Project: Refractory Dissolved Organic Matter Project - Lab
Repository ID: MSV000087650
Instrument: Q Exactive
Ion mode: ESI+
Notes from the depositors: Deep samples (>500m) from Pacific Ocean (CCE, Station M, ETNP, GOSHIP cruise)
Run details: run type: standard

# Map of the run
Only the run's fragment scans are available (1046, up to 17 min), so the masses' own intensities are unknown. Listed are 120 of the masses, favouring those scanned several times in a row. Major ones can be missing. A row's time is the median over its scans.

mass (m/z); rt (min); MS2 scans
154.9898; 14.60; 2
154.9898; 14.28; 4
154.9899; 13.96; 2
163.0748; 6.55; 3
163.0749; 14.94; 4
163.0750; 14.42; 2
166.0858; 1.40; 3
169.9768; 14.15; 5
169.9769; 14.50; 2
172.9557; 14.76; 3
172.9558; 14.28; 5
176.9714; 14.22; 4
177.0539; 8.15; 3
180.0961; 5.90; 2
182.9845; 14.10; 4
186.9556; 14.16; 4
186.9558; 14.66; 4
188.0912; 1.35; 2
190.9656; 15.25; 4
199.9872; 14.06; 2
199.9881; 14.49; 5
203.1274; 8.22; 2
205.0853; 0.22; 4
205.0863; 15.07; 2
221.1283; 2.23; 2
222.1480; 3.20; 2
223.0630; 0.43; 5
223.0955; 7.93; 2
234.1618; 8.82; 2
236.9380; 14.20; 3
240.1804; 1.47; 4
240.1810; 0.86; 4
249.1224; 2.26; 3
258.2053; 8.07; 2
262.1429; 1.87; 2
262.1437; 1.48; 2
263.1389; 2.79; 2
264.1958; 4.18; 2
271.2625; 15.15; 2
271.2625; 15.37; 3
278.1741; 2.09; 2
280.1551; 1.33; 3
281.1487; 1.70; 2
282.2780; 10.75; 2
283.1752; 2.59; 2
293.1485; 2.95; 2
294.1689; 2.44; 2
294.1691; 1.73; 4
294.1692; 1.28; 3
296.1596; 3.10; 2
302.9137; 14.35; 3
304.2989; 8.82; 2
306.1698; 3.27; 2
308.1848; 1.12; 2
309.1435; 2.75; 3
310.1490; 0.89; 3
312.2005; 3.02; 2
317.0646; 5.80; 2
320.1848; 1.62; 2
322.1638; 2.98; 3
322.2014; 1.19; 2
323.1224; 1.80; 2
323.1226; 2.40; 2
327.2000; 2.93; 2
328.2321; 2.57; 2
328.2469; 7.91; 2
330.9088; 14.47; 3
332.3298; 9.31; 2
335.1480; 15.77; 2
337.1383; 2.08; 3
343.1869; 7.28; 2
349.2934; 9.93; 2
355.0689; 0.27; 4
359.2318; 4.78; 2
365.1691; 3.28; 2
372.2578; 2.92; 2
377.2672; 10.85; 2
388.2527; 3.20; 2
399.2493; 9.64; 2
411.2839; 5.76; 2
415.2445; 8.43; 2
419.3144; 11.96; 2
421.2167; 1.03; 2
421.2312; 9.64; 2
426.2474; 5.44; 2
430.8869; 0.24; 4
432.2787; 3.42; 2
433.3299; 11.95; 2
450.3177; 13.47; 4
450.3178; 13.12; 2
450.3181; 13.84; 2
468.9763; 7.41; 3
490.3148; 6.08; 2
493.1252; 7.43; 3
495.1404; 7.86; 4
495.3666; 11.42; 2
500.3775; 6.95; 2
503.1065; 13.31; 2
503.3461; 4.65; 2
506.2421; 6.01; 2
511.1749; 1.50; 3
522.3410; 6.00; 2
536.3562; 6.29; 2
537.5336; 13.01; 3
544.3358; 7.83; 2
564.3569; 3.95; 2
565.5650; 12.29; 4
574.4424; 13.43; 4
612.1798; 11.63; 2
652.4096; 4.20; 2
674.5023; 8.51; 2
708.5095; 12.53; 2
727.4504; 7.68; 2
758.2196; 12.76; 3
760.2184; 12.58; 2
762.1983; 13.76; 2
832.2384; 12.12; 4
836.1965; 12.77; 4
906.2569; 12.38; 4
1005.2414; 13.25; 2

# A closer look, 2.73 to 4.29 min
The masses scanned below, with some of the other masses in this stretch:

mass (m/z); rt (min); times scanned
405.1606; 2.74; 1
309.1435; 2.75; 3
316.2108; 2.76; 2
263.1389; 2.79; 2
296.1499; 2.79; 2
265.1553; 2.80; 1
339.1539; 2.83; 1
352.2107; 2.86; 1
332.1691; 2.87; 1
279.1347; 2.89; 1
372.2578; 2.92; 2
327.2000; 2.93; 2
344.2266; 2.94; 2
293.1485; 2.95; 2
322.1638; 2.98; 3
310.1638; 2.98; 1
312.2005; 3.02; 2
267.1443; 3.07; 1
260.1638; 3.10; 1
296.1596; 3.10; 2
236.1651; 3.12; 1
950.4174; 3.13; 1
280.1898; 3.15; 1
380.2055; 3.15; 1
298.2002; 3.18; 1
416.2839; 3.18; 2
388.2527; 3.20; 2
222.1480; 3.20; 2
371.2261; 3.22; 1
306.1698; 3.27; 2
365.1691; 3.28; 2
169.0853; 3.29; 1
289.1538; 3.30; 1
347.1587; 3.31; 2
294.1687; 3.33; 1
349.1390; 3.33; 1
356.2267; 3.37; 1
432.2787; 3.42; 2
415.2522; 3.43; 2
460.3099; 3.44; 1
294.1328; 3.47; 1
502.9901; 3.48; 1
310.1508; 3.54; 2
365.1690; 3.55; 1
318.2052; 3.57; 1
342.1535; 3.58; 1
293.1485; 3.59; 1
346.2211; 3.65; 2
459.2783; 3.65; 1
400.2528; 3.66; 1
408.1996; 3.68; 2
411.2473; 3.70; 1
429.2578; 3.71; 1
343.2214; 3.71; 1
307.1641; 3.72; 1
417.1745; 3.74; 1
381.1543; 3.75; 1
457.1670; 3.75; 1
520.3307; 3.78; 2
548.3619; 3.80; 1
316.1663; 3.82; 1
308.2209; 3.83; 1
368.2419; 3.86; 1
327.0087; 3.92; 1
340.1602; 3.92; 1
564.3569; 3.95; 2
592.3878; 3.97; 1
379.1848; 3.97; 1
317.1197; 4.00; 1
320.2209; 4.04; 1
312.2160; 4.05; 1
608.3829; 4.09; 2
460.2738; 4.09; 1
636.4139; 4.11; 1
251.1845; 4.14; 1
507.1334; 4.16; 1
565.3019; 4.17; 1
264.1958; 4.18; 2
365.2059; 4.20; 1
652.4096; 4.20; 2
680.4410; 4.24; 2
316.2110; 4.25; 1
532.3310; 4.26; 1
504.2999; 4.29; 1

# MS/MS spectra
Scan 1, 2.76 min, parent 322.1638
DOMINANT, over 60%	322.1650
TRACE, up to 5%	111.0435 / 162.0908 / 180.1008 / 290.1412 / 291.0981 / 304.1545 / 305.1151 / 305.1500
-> Best ion formula, uncertain: C17H24NO5+. The call may need more than this one scan.

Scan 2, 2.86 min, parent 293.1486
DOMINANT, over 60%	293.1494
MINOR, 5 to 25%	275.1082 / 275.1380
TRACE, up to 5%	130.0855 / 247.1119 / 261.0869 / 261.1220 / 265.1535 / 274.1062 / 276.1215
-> Best ion formula, uncertain: C15H21N2O4+.
Peak assignments: 130.0855: C6H12NO2+; 261.1220: C14H17N2O3+; 265.1535: C14H21N2O3+; 275.1380: C15H19N2O3+; 276.1215: C15H18NO4+; 293.1494: C15H21N2O4+ precursor

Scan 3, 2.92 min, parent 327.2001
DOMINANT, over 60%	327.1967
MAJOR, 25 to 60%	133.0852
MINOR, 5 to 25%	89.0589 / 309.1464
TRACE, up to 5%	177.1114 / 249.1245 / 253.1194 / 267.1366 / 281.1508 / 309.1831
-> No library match. Ranked ion formulas (unconfirmed): C14H31O8+ 0.41. Fragments with one fitting formula: 133.0852 C6H13O3+, 89.0589 C4H9O2+. Commonly read as 133.0852 (polyethylene glycol unit), 89.0589 (polyethylene glycol unit), though other structures fit.

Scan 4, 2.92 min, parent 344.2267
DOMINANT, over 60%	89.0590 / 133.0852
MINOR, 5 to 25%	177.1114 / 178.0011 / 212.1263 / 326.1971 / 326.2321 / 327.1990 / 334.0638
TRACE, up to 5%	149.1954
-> Tentatively heptaethylene glycol, OCCOCCOCCOCCOCCOCCOCCO (C14H30O8, [M+NH4]+). This scan alone may not settle the call.
Peak assignments: 89.0590: C4H9O2+; 133.0852: C6H13O3+; 177.1114: C8H17O4+; 212.1263: C11H18NO3+; 327.1990: C14H31O8+
Ranked candidates for C14H30O8 [M+NH4]+: heptaethylene glycol, OCCOCCOCCOCCOCCOCCOCCO: 57%; other: 43%

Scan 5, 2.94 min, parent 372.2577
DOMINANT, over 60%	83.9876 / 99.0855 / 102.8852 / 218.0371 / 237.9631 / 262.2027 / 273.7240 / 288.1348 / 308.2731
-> Composition C16H38NO8+; not identified further. This scan alone may not settle the call.

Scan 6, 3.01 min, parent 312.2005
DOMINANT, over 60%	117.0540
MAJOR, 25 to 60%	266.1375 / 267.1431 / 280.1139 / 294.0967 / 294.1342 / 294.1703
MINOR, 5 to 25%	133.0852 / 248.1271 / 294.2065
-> Likely formula C13H26O7 ([M+NH4]+, ion C13H30NO7+).

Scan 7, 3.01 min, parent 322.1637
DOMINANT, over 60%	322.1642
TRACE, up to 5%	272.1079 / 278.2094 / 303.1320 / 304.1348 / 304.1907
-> Best ion formula, uncertain: C17H24NO5+. This scan alone may not settle the call.

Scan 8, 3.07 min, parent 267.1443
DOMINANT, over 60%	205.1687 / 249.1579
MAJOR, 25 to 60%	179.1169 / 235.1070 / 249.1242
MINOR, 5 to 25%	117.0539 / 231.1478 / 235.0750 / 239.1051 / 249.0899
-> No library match. Formula: undetermined. Fragments with one fitting formula: 117.0539 C5H9O3+.

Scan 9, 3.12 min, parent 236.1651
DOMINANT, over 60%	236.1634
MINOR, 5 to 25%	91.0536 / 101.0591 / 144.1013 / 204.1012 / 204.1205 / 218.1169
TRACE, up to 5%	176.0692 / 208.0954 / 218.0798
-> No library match. Formula: undetermined. Fragments with one fitting formula: 144.1013 C7H14NO2+, 101.0591 C5H9O2+, 91.0536 C7H7+. Commonly read as 91.0536 (benzyl or tropylium), though other structures fit.

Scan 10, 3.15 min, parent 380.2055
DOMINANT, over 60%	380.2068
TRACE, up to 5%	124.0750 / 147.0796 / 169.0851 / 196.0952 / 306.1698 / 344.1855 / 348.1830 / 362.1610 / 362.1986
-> Best ion formula, uncertain: C20H30NO6+.

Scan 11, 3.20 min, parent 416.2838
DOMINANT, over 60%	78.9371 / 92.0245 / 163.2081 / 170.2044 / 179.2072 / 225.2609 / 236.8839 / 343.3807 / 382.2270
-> Best ion formula, uncertain: C18H42NO9+. This scan alone may not settle the call.

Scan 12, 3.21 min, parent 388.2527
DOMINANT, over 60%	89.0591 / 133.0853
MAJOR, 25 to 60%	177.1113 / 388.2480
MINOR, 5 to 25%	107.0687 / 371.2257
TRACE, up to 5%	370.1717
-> [M+NH4]+ of C16H34O9, probably Octaethylene glycol, OCCOCCOCCOCCOCCOCCOCCOCCO. Likely class: Organooxygen compounds.
Peak assignments: 89.0591: C4H9O2+; 107.0687: C4H11O3+; 133.0853: C6H13O3+; 177.1113: C8H17O4+; 371.2257: C16H35O9+; 388.2480: C16H38NO9+ precursor
Ranked candidates for C16H34O9 [M+NH4]+: Octaethylene glycol, OCCOCCOCCOCCOCCOCCOCCOCCO: 89%; other: 11%

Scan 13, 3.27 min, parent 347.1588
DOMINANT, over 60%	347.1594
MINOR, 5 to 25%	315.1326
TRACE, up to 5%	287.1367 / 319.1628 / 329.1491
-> [M+H]+ of C18H22N2O5; a weak lead is COc1cc(-c2nc3c(n2O)C(=O)CC(C)(C)C3)cc(OC)c1OC or something close to it.
Peak assignments: 287.1367: C16H19N2O3+; 315.1326: C17H19N2O4+; 319.1628: C17H23N2O4+; 347.1594: C18H23N2O5+ precursor
Ranked candidates for C18H22N2O5 [M+H]+: COc1cc(-c2nc3c(n2O)C(=O)CC(C)(C)C3)cc(OC)c1OC: 38%; COC(=O)C1CCN(C2CC(=O)N(c3ccccc3OC)C2=O)CC1: 3%; other: 59%

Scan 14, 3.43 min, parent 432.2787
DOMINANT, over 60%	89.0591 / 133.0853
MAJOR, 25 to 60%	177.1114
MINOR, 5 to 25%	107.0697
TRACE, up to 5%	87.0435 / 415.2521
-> [M+NH4]+ of C18H38O10, probably Nonaethylene glycol, OCCOCCOCCOCCOCCOCCOCCOCCOCCO.
Peak assignments: 87.0435: C4H7O2+; 89.0591: C4H9O2+; 107.0697: C4H11O3+; 133.0853: C6H13O3+; 177.1114: C8H17O4+; 415.2521: C18H39O10+
Ranked candidates for C18H38O10 [M+NH4]+: Nonaethylene glycol, OCCOCCOCCOCCOCCOCCOCCOCCOCCO: 88%; other: 12%

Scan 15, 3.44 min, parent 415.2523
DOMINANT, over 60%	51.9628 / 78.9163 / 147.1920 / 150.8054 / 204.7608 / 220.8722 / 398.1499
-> Appears at about the same time as scan 14, and the two masses fit one molecule, C18H38O10, as [M+NH4]+ there and [M+H]+ here. The ion is then C18H39O10+.

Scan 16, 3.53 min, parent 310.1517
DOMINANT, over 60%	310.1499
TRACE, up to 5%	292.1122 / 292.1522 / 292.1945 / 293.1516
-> Best ion formula, uncertain: C16H21N3NaO2+.

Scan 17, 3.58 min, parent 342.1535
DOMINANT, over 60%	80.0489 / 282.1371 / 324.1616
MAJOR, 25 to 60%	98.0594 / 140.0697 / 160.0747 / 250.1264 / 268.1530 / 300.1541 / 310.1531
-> Composition C16H24NO7+; not identified further. This scan alone may not settle the call.
Peak assignments: 80.0489: C5H6N+; 98.0594: C5H8NO+; 140.0697: C7H10NO2+; 160.0747: C10H10NO+; 250.1264: C10H20NO6+; 268.1530: C14H22NO4+; 300.1541: C15H24O6+•

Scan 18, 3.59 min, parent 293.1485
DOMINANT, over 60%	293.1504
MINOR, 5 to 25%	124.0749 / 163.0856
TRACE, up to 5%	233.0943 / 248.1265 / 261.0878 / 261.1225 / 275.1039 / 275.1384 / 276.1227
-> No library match. Ranked ion formulas (unconfirmed): C15H21N2O4+ 0.95. If right, neutral C15H20N2O4, [M+H]+. Under C15H21N2O4+: fragments: 275.1384 C15H19N2O3+, 261.1225 C14H17N2O3+, 248.1265 C14H18NO3+, 163.0856 C9H11N2O+, 124.0749 C7H10NO+. Precursor loses H2O to 275.1384, CH4O to 261.1225, CH3NO to 248.1265.

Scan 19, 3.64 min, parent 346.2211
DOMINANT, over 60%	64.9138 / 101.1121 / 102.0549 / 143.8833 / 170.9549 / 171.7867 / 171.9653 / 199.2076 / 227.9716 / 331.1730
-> Composition C17H32NO6+; not identified further. This scan alone may not settle the call.

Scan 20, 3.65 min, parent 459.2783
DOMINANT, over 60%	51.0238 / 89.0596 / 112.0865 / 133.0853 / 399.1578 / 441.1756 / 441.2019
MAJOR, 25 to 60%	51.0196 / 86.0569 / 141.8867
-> [M+H]+ of C20H42O11, probably decaethylene glycol, OCCOCCOCCOCCOCCOCCOCCOCCOCCOCCO.

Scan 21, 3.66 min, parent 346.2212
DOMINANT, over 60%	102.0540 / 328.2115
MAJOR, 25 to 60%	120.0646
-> Likely formula C17H31NO6 ([M+H]+, ion C17H32NO6+).
Peak assignments: 102.0540: C4H8NO2+; 120.0646: C4H10NO3+

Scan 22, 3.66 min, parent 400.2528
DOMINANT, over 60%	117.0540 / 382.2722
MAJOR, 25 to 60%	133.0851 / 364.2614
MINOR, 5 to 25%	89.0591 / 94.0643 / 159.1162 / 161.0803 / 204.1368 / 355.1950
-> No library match. Formula: undetermined. Fragments with one fitting formula: 159.1162 C12H15+, 133.0851 C6H13O3+, 117.0540 C5H9O3+, 94.0643 C6H8N+, 89.0591 C4H9O2+. Commonly read as 133.0851 (polyethylene glycol unit), 89.0591 (polyethylene glycol unit), though other structures fit.

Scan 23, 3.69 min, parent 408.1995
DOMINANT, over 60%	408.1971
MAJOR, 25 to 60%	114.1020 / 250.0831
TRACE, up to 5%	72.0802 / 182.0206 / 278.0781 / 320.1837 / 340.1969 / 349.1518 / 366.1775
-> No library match. Formula: undetermined. Fragments with one fitting formula: 114.1020 C5H12N3+, 72.0802 C4H10N+.

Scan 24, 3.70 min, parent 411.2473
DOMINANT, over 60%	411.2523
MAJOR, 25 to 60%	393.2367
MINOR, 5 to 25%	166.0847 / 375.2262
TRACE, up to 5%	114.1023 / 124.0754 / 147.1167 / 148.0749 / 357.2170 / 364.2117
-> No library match. Formula: undetermined. Precursor loses H2O to 393.2367, 2 H2O to 375.2262. Fragments with one fitting formula: 124.0754 C7H10NO+.

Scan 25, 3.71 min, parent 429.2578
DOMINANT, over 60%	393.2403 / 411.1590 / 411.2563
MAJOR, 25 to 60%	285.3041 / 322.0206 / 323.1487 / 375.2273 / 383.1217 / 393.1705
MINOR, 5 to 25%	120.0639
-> Composition C21H37N2O7+; not identified further. This scan alone may not settle the call.

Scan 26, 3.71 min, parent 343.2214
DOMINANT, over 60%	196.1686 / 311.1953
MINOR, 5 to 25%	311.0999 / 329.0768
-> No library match. Ranked ion formulas (unconfirmed): C17H31N2O5+ 0.27. Precursor loses CH4O to 311.1953.

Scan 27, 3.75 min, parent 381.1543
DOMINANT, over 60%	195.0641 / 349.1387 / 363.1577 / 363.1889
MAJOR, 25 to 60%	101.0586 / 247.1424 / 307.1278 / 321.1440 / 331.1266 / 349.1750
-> Best ion formula, uncertain: C19H25O8+. This scan alone may not settle the call.

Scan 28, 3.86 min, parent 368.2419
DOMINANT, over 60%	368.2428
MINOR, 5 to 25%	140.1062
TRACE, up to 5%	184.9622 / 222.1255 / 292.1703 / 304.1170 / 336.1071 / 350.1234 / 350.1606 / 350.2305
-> Composition C20H34NO5+; not identified further. This scan alone may not settle the call.
Peak assignments: 140.1062: C8H14NO+; 350.2305: C20H32NO4+; 368.2428: C20H34NO5+ precursor

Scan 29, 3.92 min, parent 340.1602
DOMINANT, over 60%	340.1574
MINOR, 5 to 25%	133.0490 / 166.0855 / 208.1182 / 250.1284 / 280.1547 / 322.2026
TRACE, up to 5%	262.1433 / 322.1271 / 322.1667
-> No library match. Formula: undetermined. Precursor loses C5H8O4 to 208.1182. Fragments with one fitting formula: 133.0490 C5H9O4+.

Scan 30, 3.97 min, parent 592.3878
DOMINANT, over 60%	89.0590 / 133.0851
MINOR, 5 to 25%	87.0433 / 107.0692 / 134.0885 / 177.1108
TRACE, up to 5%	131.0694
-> Likely formula C26H54O13 ([M+NH4]+, ion C26H58NO13+). Likely class: Organooxygen compounds.
Peak assignments: 87.0433: C4H7O2+; 89.0590: C4H9O2+; 107.0692: C4H11O3+; 131.0694: C6H11O3+; 133.0851: C6H13O3+; 177.1108: C8H17O4+
Ranked candidates for C26H54O13 [M+NH4]+: CCOCCOCCOCCOCCOCCOCCOCCOCCOCCOCCOCCOCCO: 43%; OCCOCCOCCOCCOCCOCCCCOCCOCCOCCOCCOCCOCCO: 5%; other: 52%

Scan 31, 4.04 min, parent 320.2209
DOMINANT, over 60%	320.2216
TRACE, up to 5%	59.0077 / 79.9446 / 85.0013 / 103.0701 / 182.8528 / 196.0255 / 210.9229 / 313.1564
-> Best ion formula, uncertain: C19H30NO3+.

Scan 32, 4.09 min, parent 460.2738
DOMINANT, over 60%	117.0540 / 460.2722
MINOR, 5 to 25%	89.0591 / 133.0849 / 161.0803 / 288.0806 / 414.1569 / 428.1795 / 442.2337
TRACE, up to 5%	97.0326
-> Tentatively O=C(O)CCOCCOCCOCCOCCOCCOCCOCCOCCO (C19H38O11, [M+NH4]+).
Peak assignments: 89.0591: C4H9O2+; 117.0540: C5H9O3+; 133.0849: C6H13O3+; 161.0803: C7H13O4+; 460.2722: C19H42NO11+ precursor
Ranked candidates for C19H38O11 [M+NH4]+: O=C(O)CCOCCOCCOCCOCCOCCOCCOCCOCCO: 67%; other: 33%

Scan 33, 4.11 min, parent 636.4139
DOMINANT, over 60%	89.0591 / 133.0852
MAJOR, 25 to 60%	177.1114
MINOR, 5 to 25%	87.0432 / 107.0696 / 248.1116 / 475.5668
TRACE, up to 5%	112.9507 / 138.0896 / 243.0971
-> Likely formula C28H58O14 ([M+NH4]+, ion C28H62NO14+). Likely class: Organooxygen compounds.
Peak assignments: 87.0432: C4H7O2+; 89.0591: C4H9O2+; 107.0696: C4H11O3+; 133.0852: C6H13O3+; 177.1114: C8H17O4+; 248.1116: C10H18NO6+
Ranked candidates for C28H58O14 [M+NH4]+: CCOCCOCCOCCOCCOCCOCCOCCOCCOCCOCCOCCOCCOCCO: 19%; OCCOCCOCCOCCOCCOCCOCCCCOCCOCCOCCOCCOCCOCCO (in silico): 13%; other: 68%

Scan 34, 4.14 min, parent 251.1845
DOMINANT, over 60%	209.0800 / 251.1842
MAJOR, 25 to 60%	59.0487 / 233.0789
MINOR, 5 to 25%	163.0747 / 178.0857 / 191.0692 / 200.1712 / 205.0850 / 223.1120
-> Composition C12H27O5+; not identified further. This scan alone may not settle the call.

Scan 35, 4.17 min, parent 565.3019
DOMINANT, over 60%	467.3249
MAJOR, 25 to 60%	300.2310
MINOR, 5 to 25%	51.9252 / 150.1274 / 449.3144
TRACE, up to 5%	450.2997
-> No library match. Formula: undetermined. Precursor loses H3PO4 to 467.3249. Fragments with one fitting formula: 150.1274 C10H16N+.

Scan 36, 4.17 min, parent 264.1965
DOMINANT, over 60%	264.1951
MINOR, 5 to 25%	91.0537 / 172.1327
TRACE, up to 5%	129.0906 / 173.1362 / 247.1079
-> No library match. Formula: undetermined. Fragments with one fitting formula: 172.1327 C9H18NO2+, 129.0906 C7H13O2+, 91.0537 C7H7+. Commonly read as 91.0537 (benzyl or tropylium), though other structures fit.

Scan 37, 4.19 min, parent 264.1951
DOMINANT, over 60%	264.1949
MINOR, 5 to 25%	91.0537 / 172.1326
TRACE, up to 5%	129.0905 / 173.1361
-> Likely formula C16H26NO2 ([M]+, ion C16H26NO2+).
Peak assignments: 91.0537: C7H7+; 129.0905: C7H13O2+; 172.1326: C9H18NO2+; 264.1949: C16H26NO2+ precursor
Ranked candidates: COC(=O)CCCCC[N+](C)(C)Cc1ccccc1 as [M]+ (in silico): 21%; methyl 6-[benzyl(ethyl)amino]hexanoate, CCN(CCCCCC(=O)OC)Cc1ccccc1 as [M+H]+: 9%; other: 70%

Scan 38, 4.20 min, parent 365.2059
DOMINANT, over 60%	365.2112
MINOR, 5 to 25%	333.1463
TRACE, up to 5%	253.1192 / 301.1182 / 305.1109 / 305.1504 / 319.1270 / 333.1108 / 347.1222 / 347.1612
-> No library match. Formula: undetermined.

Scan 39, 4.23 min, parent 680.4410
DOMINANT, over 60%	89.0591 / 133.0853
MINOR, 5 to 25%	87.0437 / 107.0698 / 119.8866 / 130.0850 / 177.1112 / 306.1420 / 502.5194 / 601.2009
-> [M+NH4]+ of C30H62O15; a weak lead is OCCOCCOCCOCCOCCOCCOCCCCOCCOCCOCCOCCOCCOCCOCCO or something close to it.
Peak assignments: 87.0437: C4H7O2+; 89.0591: C4H9O2+; 107.0698: C4H11O3+; 133.0853: C6H13O3+; 177.1112: C8H17O4+

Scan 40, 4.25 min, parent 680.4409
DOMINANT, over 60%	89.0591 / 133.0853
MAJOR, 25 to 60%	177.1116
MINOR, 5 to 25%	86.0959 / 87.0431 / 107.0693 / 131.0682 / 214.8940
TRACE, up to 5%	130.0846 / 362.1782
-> Likely formula C30H62O15 ([M+NH4]+, ion C30H66NO15+).
Peak assignments: 87.0431: C4H7O2+; 89.0591: C4H9O2+; 107.0693: C4H11O3+; 133.0853: C6H13O3+; 177.1116: C8H17O4+; 362.1782: C16H28NO8+
Ranked candidates for C30H62O15 [M+NH4]+: CCOCCOCCOCCOCCOCCOCCOCCOCCOCCOCCOCCOCCOCCOCCO: 43%; OCCOCCOCCOCCOCCOCCOCCCCOCCOCCOCCOCCOCCOCCOCCO: 17%; other: 40%

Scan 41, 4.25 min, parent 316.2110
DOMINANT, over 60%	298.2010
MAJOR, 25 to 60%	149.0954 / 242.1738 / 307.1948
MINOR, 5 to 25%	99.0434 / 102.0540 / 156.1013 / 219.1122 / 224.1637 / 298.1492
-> Composition C16H30NO5+; not identified further.

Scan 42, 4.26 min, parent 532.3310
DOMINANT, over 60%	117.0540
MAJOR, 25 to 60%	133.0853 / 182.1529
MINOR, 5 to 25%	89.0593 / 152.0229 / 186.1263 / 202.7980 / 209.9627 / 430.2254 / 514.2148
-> Best ion formula, uncertain: C23H50NO12+.
Peak assignments: 89.0593: C4H9O2+; 117.0540: C5H9O3+; 133.0853: C6H13O3+; 182.1529: C11H20NO+; 186.1263: C13H16N+; 430.2254: C17H36NO11+
Ranked candidates for C23H46O12 [M+NH4]+: CCOCCOCCOCCOCCOCCOCCOCCOCCOCCOCCC(=O)O: 14%; CCOCCOCCOCCOCCOCCOCCOCCOCCOCCOCC(=O)OC: 4%; other: 82%

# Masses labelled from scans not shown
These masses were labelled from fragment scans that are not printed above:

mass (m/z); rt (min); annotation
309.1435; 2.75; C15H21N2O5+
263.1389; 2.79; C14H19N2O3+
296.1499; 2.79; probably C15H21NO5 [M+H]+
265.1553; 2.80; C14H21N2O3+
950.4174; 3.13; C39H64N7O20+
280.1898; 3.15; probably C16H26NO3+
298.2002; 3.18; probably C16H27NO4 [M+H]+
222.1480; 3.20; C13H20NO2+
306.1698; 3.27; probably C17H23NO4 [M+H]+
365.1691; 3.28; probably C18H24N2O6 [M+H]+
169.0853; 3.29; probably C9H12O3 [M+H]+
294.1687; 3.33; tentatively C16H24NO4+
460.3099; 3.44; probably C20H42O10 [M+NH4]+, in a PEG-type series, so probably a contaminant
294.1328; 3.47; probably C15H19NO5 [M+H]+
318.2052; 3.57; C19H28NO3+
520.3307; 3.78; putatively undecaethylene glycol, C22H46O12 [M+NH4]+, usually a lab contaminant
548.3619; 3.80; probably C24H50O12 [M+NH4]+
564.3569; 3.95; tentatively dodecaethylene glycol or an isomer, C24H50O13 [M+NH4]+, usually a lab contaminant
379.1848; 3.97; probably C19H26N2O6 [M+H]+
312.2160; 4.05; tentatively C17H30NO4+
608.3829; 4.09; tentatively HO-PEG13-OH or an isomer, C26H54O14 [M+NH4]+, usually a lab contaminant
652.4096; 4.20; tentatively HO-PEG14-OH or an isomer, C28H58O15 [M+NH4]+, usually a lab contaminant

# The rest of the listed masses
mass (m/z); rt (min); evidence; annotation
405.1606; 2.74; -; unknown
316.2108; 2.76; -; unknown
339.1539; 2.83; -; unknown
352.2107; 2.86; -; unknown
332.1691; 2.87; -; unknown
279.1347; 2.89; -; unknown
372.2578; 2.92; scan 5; probably C16H38NO8+, in a PEG-type series, so probably a contaminant
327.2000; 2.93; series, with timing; probably [M+H]+ of the molecule that gives 344.2266 (tentatively heptaethylene glycol), usually a lab contaminant
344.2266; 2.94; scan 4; tentatively heptaethylene glycol, C14H30O8 [M+NH4]+, usually a lab contaminant
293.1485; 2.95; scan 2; tentatively C15H21N2O4+
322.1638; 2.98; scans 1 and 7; tentatively C17H24NO5+
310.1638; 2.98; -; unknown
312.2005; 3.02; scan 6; probably C13H26O7 [M+NH4]+
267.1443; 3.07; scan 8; unknown
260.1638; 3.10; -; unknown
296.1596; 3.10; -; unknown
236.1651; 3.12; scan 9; unknown
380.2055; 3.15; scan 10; tentatively C20H30NO6+
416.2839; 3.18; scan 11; tentatively C18H42NO9+, in a PEG-type series, so probably a contaminant
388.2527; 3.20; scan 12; likely Octaethylene glycol, C16H34O9 [M+NH4]+, usually a lab contaminant
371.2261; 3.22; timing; probably [M+H]+ of the molecule that gives 388.2527 (likely Octaethylene glycol), usually a lab contaminant
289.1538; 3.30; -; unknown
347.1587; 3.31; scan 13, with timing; tentatively COc1cc(-c2nc3c(n2O)C(=O)CC(C)(C)C3)cc(OC)c1OC or an isomer, C18H22N2O5 [M+H]+, though it may just be [M+H-H2O]+ of the molecule that gives 365.1691 (C18H24N2O6)
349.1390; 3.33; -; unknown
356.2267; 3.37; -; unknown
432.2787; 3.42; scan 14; likely Nonaethylene glycol, C18H38O10 [M+NH4]+, usually a lab contaminant
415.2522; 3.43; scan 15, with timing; probably [M+H]+ of the molecule that gives 432.2787 (likely Nonaethylene glycol), usually a lab contaminant
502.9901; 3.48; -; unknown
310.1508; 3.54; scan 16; tentatively C16H21N3NaO2+
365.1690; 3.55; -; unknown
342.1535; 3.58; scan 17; probably C16H24NO7+
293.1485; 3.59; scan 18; unknown
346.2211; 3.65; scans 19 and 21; probably C17H31NO6 [M+H]+
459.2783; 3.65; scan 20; likely decaethylene glycol, C20H42O11 [M+H]+, usually a lab contaminant
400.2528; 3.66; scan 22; unknown
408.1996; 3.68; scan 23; unknown
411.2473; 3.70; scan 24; unknown
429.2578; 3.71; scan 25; probably C21H37N2O7+
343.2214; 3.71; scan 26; unknown
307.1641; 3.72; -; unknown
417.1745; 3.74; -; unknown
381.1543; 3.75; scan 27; tentatively C19H25O8+
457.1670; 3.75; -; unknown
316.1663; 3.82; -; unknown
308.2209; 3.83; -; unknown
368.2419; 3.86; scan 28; probably C20H34NO5+
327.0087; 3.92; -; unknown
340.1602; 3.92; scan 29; unknown
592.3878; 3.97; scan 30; probably C26H54O13 [M+NH4]+
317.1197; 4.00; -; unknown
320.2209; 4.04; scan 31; tentatively C19H30NO3+
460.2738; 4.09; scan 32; tentatively O=C(O)CCOCCOCCOCCOCCOCCOCCOCCOCCO, C19H38O11 [M+NH4]+, usually a lab contaminant
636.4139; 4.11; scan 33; probably C28H58O14 [M+NH4]+
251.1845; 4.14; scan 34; probably C12H27O5+
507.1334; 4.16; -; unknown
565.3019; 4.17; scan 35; unknown
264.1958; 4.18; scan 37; probably C16H26NO2 [M]+
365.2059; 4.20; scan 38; unknown
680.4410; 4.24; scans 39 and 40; tentatively OCCOCCOCCOCCOCCOCCOCCCCOCCOCCOCCOCCOCCOCCOCCO or an isomer, C30H62O15 [M+NH4]+, usually a lab contaminant
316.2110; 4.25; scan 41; probably C16H30NO5+
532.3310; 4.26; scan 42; tentatively C23H50NO12+
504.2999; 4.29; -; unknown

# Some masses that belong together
- At 2.94 min, 2 masses probably come from one molecule, tentatively heptaethylene glycol (C14H30O8), usually a lab contaminant: 344.2266 [M+NH4]+ and 327.2000 [M+H]+.
- At 3.20 min, 2 masses probably come from one molecule, likely Octaethylene glycol (C16H34O9), usually a lab contaminant: 388.2527 [M+NH4]+ and 371.2261 [M+H]+.
- At 3.42 min, 2 masses probably come from one molecule, likely Nonaethylene glycol (C18H38O10), usually a lab contaminant: 432.2787 [M+NH4]+ and 415.2522 [M+H]+.